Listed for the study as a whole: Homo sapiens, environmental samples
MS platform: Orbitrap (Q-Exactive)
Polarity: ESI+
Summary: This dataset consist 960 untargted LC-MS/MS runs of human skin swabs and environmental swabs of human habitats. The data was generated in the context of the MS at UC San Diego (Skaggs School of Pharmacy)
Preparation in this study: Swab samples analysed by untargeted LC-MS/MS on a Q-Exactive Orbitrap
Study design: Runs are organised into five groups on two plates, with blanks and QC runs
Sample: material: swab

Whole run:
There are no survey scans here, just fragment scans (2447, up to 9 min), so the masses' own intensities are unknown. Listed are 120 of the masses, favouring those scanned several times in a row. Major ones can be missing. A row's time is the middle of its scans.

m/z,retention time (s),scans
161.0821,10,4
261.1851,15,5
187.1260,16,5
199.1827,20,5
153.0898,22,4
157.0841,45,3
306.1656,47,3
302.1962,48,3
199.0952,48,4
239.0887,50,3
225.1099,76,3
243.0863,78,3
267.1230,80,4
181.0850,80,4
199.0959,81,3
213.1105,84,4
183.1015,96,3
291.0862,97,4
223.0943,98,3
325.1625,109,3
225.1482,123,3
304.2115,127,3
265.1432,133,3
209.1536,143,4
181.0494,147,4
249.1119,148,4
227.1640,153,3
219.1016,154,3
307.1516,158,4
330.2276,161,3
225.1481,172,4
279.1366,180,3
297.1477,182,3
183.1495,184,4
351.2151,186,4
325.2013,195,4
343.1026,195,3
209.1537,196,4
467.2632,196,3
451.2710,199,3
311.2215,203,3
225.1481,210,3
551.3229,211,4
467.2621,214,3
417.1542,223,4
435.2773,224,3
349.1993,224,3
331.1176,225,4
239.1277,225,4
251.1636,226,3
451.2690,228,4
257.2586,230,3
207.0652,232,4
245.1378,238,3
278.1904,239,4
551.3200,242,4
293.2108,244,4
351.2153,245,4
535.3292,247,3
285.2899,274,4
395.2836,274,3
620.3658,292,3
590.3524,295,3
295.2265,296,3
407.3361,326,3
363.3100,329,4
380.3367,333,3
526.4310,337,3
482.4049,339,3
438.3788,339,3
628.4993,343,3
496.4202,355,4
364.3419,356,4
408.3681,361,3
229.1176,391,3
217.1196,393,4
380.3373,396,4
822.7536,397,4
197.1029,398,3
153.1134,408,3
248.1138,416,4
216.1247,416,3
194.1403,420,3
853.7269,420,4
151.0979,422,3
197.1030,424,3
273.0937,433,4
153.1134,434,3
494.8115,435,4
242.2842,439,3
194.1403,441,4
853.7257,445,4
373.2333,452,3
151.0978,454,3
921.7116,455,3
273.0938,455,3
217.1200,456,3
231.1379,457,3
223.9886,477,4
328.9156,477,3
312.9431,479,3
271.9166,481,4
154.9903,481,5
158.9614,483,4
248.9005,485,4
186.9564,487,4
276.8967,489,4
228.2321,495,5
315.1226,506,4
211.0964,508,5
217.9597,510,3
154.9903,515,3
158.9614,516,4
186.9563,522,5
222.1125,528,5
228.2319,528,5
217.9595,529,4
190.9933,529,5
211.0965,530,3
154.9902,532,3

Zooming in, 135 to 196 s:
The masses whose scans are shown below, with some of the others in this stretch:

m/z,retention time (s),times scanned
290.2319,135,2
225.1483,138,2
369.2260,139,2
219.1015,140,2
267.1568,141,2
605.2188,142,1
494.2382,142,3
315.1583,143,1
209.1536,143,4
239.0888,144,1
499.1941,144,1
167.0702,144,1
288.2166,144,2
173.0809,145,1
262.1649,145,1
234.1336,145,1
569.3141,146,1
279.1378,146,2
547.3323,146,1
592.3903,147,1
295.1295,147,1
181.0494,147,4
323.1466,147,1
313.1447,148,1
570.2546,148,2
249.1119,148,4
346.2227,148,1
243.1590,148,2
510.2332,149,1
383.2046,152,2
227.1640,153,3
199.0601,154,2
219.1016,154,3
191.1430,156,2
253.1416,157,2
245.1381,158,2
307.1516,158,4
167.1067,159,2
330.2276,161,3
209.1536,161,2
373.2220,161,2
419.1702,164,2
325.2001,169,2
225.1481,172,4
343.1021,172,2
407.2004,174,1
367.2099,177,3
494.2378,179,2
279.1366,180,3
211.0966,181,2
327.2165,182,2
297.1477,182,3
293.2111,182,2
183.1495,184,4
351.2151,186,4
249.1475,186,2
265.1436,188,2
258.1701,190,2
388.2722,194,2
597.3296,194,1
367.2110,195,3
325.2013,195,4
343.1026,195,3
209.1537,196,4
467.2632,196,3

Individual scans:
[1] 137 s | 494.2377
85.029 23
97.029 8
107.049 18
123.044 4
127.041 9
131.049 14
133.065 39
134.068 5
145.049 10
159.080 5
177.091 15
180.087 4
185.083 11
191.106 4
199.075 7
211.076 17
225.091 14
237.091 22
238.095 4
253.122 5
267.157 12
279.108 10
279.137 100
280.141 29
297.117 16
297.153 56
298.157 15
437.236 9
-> Ion C25H36NO9+, likely [M+NH4]+ of C25H32O9; structure open.
Peaks:
  85.029 C4H5O2+
  97.029 C5H5O2+
  107.049 C7H7O+
  123.044 C7H7O2+
  131.049 C9H7O+
  133.065 C9H9O+
  145.049 C6H9O4+
  159.080 C11H11O+
  177.091 C11H13O2+
  180.087 C6H14NO5+
  185.083 C12H11NO+•
  191.106 C12H15O2+
  199.075 C13H11O2+
  211.076 C14H11O2+
  225.091 C15H13O2+
  237.091 C16H13O2+
  253.122 C17H17O2+
  279.108 C11H19O8+
  297.153 C12H25O8+

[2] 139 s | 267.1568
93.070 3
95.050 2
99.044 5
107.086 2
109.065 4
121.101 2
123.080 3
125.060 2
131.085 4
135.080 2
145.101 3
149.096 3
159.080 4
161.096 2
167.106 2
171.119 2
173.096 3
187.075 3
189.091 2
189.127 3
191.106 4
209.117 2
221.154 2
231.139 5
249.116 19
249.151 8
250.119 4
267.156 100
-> Tentative composition C13H24NaO4+. This spectrum alone may not be enough to confirm it.

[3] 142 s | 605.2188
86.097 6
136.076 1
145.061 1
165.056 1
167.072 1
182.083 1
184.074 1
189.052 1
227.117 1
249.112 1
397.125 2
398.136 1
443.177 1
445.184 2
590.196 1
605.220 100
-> Fragments with one fitting formula: 145.061 C5H9N2O3+, 136.076 C8H10NO+, 86.097 C5H12N+.

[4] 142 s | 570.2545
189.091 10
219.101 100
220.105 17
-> Tentatively 5'-Methoxyisolariciresinol 3alpha-O-beta-glucopyranoside, COc1cc2c(cc1O)C(c1cc(OC)c(O)c(OC)c1)C(COC1OC(CO)C(O)C(O)C1O)C(CO)C2 or a related isomer (C27H36O12, [M+NH4]+). Class: Lignan glycosides.
Peaks:
  189.091 C12H13O2+
  219.101 C13H15O3+
Chance of each structure for C27H36O12 [M+NH4]+:
  5'-Methoxyisolariciresinol 3alpha-O-beta-glucopyranoside, COc1cc2c(cc1O)C(c1cc(OC)c(O)c(OC)c1)C(COC1OC(CO)C(O)C(O)C1O)C(CO)C2: 0.18
  Lyoniside, COc1cc(C2c3c(cc(OC)c(O)c3OC)CC(CO)C2COC2OCC(O)C(O)C2O)cc(OC)c1O: 0.13
  none of these: 0.69

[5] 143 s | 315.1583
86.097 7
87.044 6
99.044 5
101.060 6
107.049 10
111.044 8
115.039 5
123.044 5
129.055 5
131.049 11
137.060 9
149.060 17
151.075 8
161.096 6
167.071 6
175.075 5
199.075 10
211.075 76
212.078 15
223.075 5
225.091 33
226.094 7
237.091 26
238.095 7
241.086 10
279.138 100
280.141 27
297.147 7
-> Tentatively Oc1ccc2cc1Oc1ccc(cc1)CCC(O)CC(O)CC2 or a related isomer (C19H22O4, [M+H]+).
Peaks:
  87.044 C4H7O2+
  99.044 C5H7O2+
  101.060 C5H9O2+
  107.049 C7H7O+
  111.044 C6H7O2+
  115.039 C5H7O3+
  123.044 C7H7O2+
  129.055 C6H9O3+
  131.049 C9H7O+
  137.060 C8H9O2+
  149.060 C9H9O2+
  151.075 C9H11O2+
  161.096 C11H13O+
  167.071 C9H11O3+
  175.075 C11H11O2+
  199.075 C13H11O2+
  211.075 C14H11O2+
  225.091 C15H13O2+
  237.091 C16H13O2+
  241.086 C15H13O3+
  279.138 C19H19O2+
Chance of each structure for C19H22O4 [M+H]+:
  Oc1ccc2cc1Oc1ccc(cc1)CCC(O)CC(O)CC2: 0.28
  Oc1ccc2cc1Oc1ccc(cc1)CCCCC(O)C(O)C2 (in silico): 0.04
  Oc1ccc2cc1Oc1ccc(cc1)C(O)CCCC(O)CC2: 0.04
  Oc1ccc2cc1Oc1ccc(cc1)C(O)CC(O)CCCC2: 0.03
  none of these: 0.61

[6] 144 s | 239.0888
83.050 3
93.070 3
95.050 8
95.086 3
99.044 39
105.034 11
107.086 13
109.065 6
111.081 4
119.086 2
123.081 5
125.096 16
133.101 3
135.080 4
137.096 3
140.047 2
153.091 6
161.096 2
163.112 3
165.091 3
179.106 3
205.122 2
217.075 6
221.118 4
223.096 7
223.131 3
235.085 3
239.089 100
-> Ion C10H16NaO5+, likely [M+Na]+ of C10H16O5; structure open.
Peaks:
  83.050 C5H7O+
  93.070 C7H9+
  95.050 C6H7O+
  95.086 C7H11+
  99.044 C5H7O2+
  105.034 C7H5O+
  107.086 C8H11+
  109.065 C7H9O+
  111.081 C7H11O+
  119.086 C9H11+
  123.081 C8H11O+
  125.096 C8H13O+
  135.080 C9H11O+
  137.096 C9H13O+
  153.091 C9H13O2+
  165.091 C10H13O2+
  239.089 precursor

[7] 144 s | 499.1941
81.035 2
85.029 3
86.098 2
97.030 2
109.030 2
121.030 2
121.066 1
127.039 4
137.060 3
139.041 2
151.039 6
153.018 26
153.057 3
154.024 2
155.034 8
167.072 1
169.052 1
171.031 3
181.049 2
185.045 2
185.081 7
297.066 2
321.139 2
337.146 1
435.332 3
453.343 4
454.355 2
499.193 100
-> Comes out with scan 1, and together they fit one molecule, C25H32O9, as [M+NH4]+ there and [M+Na]+ here. The ion is then C25H32NaO9+.
Peaks:
  85.029 C4H5O2+
  127.039 C6H7O3+
  137.060 C8H9O2+
  151.039 C8H7O3+
  153.018 C7H5O4+
  155.034 C7H7O4+
  181.049 C9H9O4+
  185.045 C8H9O5+
  185.081 C9H13O4+
  499.193 precursor

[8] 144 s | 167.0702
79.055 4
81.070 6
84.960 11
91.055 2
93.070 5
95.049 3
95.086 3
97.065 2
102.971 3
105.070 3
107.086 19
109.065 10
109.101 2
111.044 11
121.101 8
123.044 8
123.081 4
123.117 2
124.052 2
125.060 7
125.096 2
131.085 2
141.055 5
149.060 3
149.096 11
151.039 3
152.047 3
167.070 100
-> Ion C9H11O3+, likely [M+H]+ of C9H10O3; structure open.
Peaks:
  79.055 C6H7+
  81.070 C6H9+
  91.055 C7H7+
  93.070 C7H9+
  95.049 C6H7O+
  95.086 C7H11+
  97.065 C6H9O+
  105.070 C8H9+
  109.065 C7H9O+
  111.044 C6H7O2+
  123.044 C7H7O2+
  123.081 C8H11O+
  124.052 C7H8O2+•
  125.060 C7H9O2+
  141.055 C7H9O3+
  149.060 C9H9O2+
  151.039 C8H7O3+
  152.047 C8H8O3+•
  167.070 precursor

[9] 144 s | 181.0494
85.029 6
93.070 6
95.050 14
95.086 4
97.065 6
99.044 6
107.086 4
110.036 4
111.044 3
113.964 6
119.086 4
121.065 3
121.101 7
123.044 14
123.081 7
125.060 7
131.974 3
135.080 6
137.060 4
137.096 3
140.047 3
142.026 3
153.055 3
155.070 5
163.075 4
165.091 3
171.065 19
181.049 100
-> Composition C9H9O4+; not identified further. May be an in-source fragment.
Peaks:
  85.029 C4H5O2+
  93.070 C7H9+
  95.050 C6H7O+
  97.065 C6H9O+
  99.044 C5H7O2+
  110.036 C6H6O2+•
  111.044 C6H7O2+
  123.044 C7H7O2+
  125.060 C7H9O2+
  137.060 C8H9O2+
  140.047 C7H8O3+•
  142.026 C6H6O4+•
  153.055 C8H9O3+
  181.049 precursor

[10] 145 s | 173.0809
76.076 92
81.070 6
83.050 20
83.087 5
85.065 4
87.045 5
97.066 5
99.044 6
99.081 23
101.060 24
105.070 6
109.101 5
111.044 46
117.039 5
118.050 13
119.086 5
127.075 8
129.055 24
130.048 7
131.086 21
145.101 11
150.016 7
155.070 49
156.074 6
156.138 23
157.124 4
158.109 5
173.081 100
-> Composition C8H13O4+; not identified further. May be an in-source fragment.
Peaks:
  81.070 C6H9+
  83.050 C5H7O+
  85.065 C5H9O+
  87.045 C4H7O2+
  99.044 C5H7O2+
  99.081 C6H11O+
  101.060 C5H9O2+
  111.044 C6H7O2+
  127.075 C7H11O2+
  129.055 C6H9O3+
  155.070 C8H11O3+
  173.081 precursor

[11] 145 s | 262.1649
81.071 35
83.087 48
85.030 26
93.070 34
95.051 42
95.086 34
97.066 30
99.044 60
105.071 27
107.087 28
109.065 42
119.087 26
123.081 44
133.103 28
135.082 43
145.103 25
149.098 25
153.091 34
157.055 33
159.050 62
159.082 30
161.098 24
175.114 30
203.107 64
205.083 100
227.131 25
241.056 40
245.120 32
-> Tentative composition C12H24NO5+. Much of the strong signal is not assigned to this ion.

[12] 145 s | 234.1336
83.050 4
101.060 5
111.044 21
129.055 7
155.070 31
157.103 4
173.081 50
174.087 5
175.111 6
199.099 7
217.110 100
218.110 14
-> Appears at about the same time as scan 6, and together they fit one molecule, C10H16O5, as [M+Na]+ there and [M+NH4]+ here. The ion is then C10H20NO5+.

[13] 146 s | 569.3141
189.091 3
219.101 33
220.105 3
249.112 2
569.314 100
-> [M+Na]+ of C24H50O13, probably dodecaethylene glycol, OCCOCCOCCOCCOCCOCCOCCOCCOCCOCCOCCOCCO. Class: Organooxygen compounds. Another ion of the same compound would help confirm this.
Peaks:
  189.091 C12H13O2+
  219.101 C13H15O3+
  249.112 C14H17O4+
  569.314 precursor

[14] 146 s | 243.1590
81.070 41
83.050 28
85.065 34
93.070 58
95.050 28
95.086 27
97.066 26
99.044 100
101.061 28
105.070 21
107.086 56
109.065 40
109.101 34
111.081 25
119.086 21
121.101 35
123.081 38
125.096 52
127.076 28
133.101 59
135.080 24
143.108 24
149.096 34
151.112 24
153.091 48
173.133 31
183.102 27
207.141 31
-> Ion C13H23O4+, likely [M+H]+ of C13H22O4; structure open.
Peaks:
  81.070 C6H9+
  83.050 C5H7O+
  85.065 C5H9O+
  93.070 C7H9+
  95.050 C6H7O+
  95.086 C7H11+
  99.044 C5H7O2+
  105.070 C8H9+
  107.086 C8H11+
  109.065 C7H9O+
  109.101 C8H13+
  111.081 C7H11O+
  119.086 C9H11+
  121.101 C9H13+
  123.081 C8H11O+
  125.096 C8H13O+
  127.076 C7H11O2+
  133.101 C10H13+
  149.096 C10H13O+
  151.112 C10H15O+
  153.091 C9H13O2+
  183.102 C10H15O3+

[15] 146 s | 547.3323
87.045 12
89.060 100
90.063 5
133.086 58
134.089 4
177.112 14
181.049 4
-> Comes out with scan 13, and together they fit one molecule, C24H50O13, as [M+Na]+ there and [M+H]+ here. [M+H]+ of C24H50O13, probably dodecaethylene glycol, OCCOCCOCCOCCOCCOCCOCCOCCOCCOCCOCCOCCO. Class: Organooxygen compounds.
Peaks:
  87.045 C4H7O2+
  89.060 C4H9O2+ (piece *CCOCCO)
  133.086 C6H13O3+ (piece *CCOCCOCCO)
  177.112 C8H17O4+ (piece *CCOCCOCCOCCO)
  181.049 C9H9O4+
Chance of each structure for C24H50O13 [M+H]+:
  dodecaethylene glycol, OCCOCCOCCOCCOCCOCCOCCOCCOCCOCCOCCOCCO: 0.83
  none of these: 0.17

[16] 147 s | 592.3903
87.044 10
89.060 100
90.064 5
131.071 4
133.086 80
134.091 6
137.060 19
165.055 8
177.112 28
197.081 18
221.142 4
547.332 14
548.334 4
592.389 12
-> Ion C26H58NO13+, likely [M+NH4]+ of C26H54O13; structure open. Class: Organooxygen compounds.
Peaks:
  87.044 C4H7O2+
  89.060 C4H9O2+
  131.071 C6H11O3+
  133.086 C6H13O3+
  137.060 C8H9O2+
  165.055 C9H9O3+
  177.112 C8H17O4+
  197.081 C10H13O4+
  547.332 C24H51O13+
  592.389 precursor
Chance of each structure for C26H54O13 [M+NH4]+:
  CCOCCOCCOCCOCCOCCOCCOCCOCCOCCOCCOCCOCCO: 0.43
  OCCOCCOCCOCCOCCOCCCCOCCOCCOCCOCCOCCOCCO: 0.05
  none of these: 0.52

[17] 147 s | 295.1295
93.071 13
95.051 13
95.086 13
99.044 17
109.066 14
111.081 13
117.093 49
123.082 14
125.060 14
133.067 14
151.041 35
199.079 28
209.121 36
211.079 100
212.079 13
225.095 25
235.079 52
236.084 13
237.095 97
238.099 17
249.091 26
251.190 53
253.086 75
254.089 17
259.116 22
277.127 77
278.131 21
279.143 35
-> Fragments with one fitting formula: 125.060 C7H9O2+, 111.081 C7H11O+, 99.044 C5H7O2+, 95.086 C7H11+.

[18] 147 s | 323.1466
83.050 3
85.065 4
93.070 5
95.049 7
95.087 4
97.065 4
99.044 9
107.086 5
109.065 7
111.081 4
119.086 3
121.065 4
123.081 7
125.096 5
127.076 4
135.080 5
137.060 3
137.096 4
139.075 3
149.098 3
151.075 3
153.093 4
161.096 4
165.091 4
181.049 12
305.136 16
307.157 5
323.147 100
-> Ion C15H24NaO6+, likely [M+Na]+ of C15H24O6; structure open. This scan alone may not settle the call.
Peaks:
  83.050 C5H7O+
  85.065 C5H9O+
  93.070 C7H9+
  95.049 C6H7O+
  97.065 C6H9O+
  99.044 C5H7O2+
  107.086 C8H11+
  109.065 C7H9O+
  111.081 C7H11O+
  119.086 C9H11+
  121.065 C8H9O+
  123.081 C8H11O+
  125.096 C8H13O+
  127.076 C7H11O2+
  135.080 C9H11O+
  137.060 C8H9O2+
  137.096 C9H13O+
  139.075 C8H11O2+
  151.075 C9H11O2+
  161.096 C11H13O+
  165.091 C10H13O2+
  181.049 C9H9O4+
  305.136 C15H22NaO5+
  323.147 precursor

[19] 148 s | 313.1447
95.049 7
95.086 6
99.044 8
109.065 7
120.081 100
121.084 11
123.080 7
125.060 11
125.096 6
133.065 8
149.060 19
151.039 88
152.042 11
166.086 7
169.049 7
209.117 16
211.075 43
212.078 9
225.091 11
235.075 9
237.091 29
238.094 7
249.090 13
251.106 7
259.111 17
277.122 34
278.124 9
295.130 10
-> Fragments with one fitting formula: 125.096 C8H13O+, 125.060 C7H9O2+, 123.080 C8H11O+, 120.081 C8H10N+, 109.065 C7H9O+, 99.044 C5H7O2+, 95.086 C7H11+, 95.049 C6H7O+.

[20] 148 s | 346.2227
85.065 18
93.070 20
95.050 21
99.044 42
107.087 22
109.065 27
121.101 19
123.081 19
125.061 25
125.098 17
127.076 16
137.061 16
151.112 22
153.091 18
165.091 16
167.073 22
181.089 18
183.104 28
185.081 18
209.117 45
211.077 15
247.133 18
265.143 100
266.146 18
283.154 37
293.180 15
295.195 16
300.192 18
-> Tentative composition C17H32NO6+. This scan alone may not settle the call.
Peaks:
  85.065 C5H9O+
  93.070 C7H9+
  95.050 C6H7O+
  99.044 C5H7O2+
  109.065 C7H9O+
  121.101 C9H13+
  123.081 C8H11O+
  127.076 C7H11O2+
  151.112 C10H15O+
  153.091 C9H13O2+
  165.091 C10H13O2+
  167.073 C12H9N+•
  181.089 C13H11N+•
  183.104 C13H13N+•
  185.081 C9H13O4+
  247.133 C15H19O3+
  265.143 C15H21O4+
  283.154 C15H23O5+

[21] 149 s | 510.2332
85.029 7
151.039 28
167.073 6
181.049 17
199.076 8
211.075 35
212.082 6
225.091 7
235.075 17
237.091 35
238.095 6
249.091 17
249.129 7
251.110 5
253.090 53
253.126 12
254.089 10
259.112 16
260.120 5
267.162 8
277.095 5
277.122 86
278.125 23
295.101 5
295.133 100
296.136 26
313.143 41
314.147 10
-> Composition C25H36NO10+; not identified further.
Peaks:
  85.029 C4H5O2+
  151.039 C8H7O3+
  181.049 C9H9O4+
  199.076 C13H11O2+
  211.075 C14H11O2+
  225.091 C15H13O2+
  235.075 C16H11O2+
  237.091 C16H13O2+
  249.091 C17H13O2+
  253.090 C19H11N+•
  259.112 C19H15O+
  277.122 C19H17O2+
  313.143 C19H21O4+

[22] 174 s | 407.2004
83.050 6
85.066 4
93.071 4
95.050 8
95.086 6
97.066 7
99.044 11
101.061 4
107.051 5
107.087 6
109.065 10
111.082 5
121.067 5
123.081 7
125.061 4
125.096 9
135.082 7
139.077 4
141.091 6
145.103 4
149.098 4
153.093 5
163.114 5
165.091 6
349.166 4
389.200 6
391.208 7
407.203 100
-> Fragments with one fitting formula: 141.091 C8H13O2+, 125.096 C8H13O+, 123.081 C8H11O+, 109.065 C7H9O+, 99.044 C5H7O2+, 95.086 C7H11+, 95.050 C6H7O+, 83.050 C5H7O+.

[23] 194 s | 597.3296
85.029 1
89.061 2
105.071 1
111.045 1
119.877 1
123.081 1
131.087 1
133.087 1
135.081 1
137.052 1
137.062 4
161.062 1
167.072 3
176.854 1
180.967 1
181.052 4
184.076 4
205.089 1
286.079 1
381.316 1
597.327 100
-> Fragments with one fitting formula: 135.081 C9H11O+, 123.081 C8H11O+.

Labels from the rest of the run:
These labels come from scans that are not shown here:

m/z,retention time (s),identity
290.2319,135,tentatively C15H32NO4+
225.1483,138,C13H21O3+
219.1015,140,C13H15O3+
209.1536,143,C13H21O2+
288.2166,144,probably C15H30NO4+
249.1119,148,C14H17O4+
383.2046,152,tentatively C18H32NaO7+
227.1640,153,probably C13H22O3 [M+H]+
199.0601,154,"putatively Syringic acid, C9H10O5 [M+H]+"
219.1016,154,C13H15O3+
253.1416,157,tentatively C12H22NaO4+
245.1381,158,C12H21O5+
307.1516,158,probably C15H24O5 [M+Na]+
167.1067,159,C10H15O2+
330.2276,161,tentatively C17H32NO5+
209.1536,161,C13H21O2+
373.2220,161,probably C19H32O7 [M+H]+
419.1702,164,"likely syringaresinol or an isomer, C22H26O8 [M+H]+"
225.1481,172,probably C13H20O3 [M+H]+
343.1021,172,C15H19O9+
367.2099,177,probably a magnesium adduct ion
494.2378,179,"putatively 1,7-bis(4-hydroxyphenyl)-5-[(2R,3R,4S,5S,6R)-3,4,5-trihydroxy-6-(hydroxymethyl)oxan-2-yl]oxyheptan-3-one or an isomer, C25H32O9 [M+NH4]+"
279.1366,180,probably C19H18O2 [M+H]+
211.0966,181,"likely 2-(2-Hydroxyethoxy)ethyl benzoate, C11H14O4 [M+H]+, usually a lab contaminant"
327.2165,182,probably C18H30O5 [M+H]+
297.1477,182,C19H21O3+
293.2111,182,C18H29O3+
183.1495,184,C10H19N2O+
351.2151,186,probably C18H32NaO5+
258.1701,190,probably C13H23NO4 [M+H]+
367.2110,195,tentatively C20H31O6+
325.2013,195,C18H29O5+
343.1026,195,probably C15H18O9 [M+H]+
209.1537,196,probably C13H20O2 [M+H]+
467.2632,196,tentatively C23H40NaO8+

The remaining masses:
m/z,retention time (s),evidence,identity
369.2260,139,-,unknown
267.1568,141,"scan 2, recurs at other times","tentatively C13H24NaO4+ (perhaps background, or a peak's tail)"
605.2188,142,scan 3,unknown
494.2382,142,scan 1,probably C25H32O9 [M+NH4]+
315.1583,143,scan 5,"tentatively Oc1ccc2cc1Oc1ccc(cc1)CCC(O)CC(O)CC2 or an isomer, C19H22O4 [M+H]+"
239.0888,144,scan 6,probably C10H16O5 [M+Na]+
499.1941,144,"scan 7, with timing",probably [M+Na]+ of the molecule that gives 494.2382 (C25H32O9)
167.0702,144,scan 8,probably C9H10O3 [M+H]+
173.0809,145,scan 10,C8H13O4+
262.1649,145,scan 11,tentatively C12H24NO5+ (the spectrum may be mixed)
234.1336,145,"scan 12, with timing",probably [M+NH4]+ of the molecule that gives 239.0888 (C10H16O5)
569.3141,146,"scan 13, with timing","probably [M+Na]+ of the molecule that gives 547.3323 (likely dodecaethylene glycol), usually a lab contaminant"
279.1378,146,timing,probably [M+H-2H2O]+ of the molecule that gives 315.1583 (tentatively Oc1ccc2cc1Oc1ccc(cc1)CCC(O)CC(O)CC2 or an isomer)
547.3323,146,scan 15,"likely dodecaethylene glycol, C24H50O13 [M+H]+, usually a lab contaminant"
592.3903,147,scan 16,"probably C26H54O13 [M+NH4]+, in a PEG-type series, so probably a contaminant"
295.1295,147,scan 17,unknown
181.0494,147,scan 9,C9H9O4+
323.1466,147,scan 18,probably C15H24O6 [M+Na]+
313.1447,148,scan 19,unknown
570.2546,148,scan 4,"tentatively 5'-Methoxyisolariciresinol 3alpha-O-beta-glucopyranoside or an isomer, C27H36O12 [M+NH4]+"
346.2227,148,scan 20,tentatively C17H32NO6+
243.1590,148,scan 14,probably C13H22O4 [M+H]+
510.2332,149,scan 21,C25H36NO10+
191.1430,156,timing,probably [M+H-2H2O]+ of the molecule that gives 227.1640 (C13H22O3)
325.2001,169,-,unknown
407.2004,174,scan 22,unknown
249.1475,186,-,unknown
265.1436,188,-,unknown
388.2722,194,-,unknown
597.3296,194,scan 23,unknown

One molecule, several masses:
- At 142 s, 2 masses probably come from one molecule, C25H32O9: 494.2382 [M+NH4]+ and 499.1941 [M+Na]+.
- At 143 s, 2 masses probably come from one molecule, tentatively Oc1ccc2cc1Oc1ccc(cc1)CCC(O)CC(O)CC2 or an isomer (C19H22O4): 315.1583 [M+H]+ and 279.1378 [M+H-2H2O]+.
- At 144 s, 2 masses probably come from one molecule, C10H16O5: 239.0888 [M+Na]+ and 234.1336 [M+NH4]+.
- At 146 s, 2 masses probably come from one molecule, likely dodecaethylene glycol (C24H50O13), usually a lab contaminant: 547.3323 [M+H]+ and 569.3141 [M+Na]+.
- At 153 s, 2 masses probably come from one molecule, C13H22O3: 227.1640 [M+H]+ and 191.1430 [M+H-2H2O]+.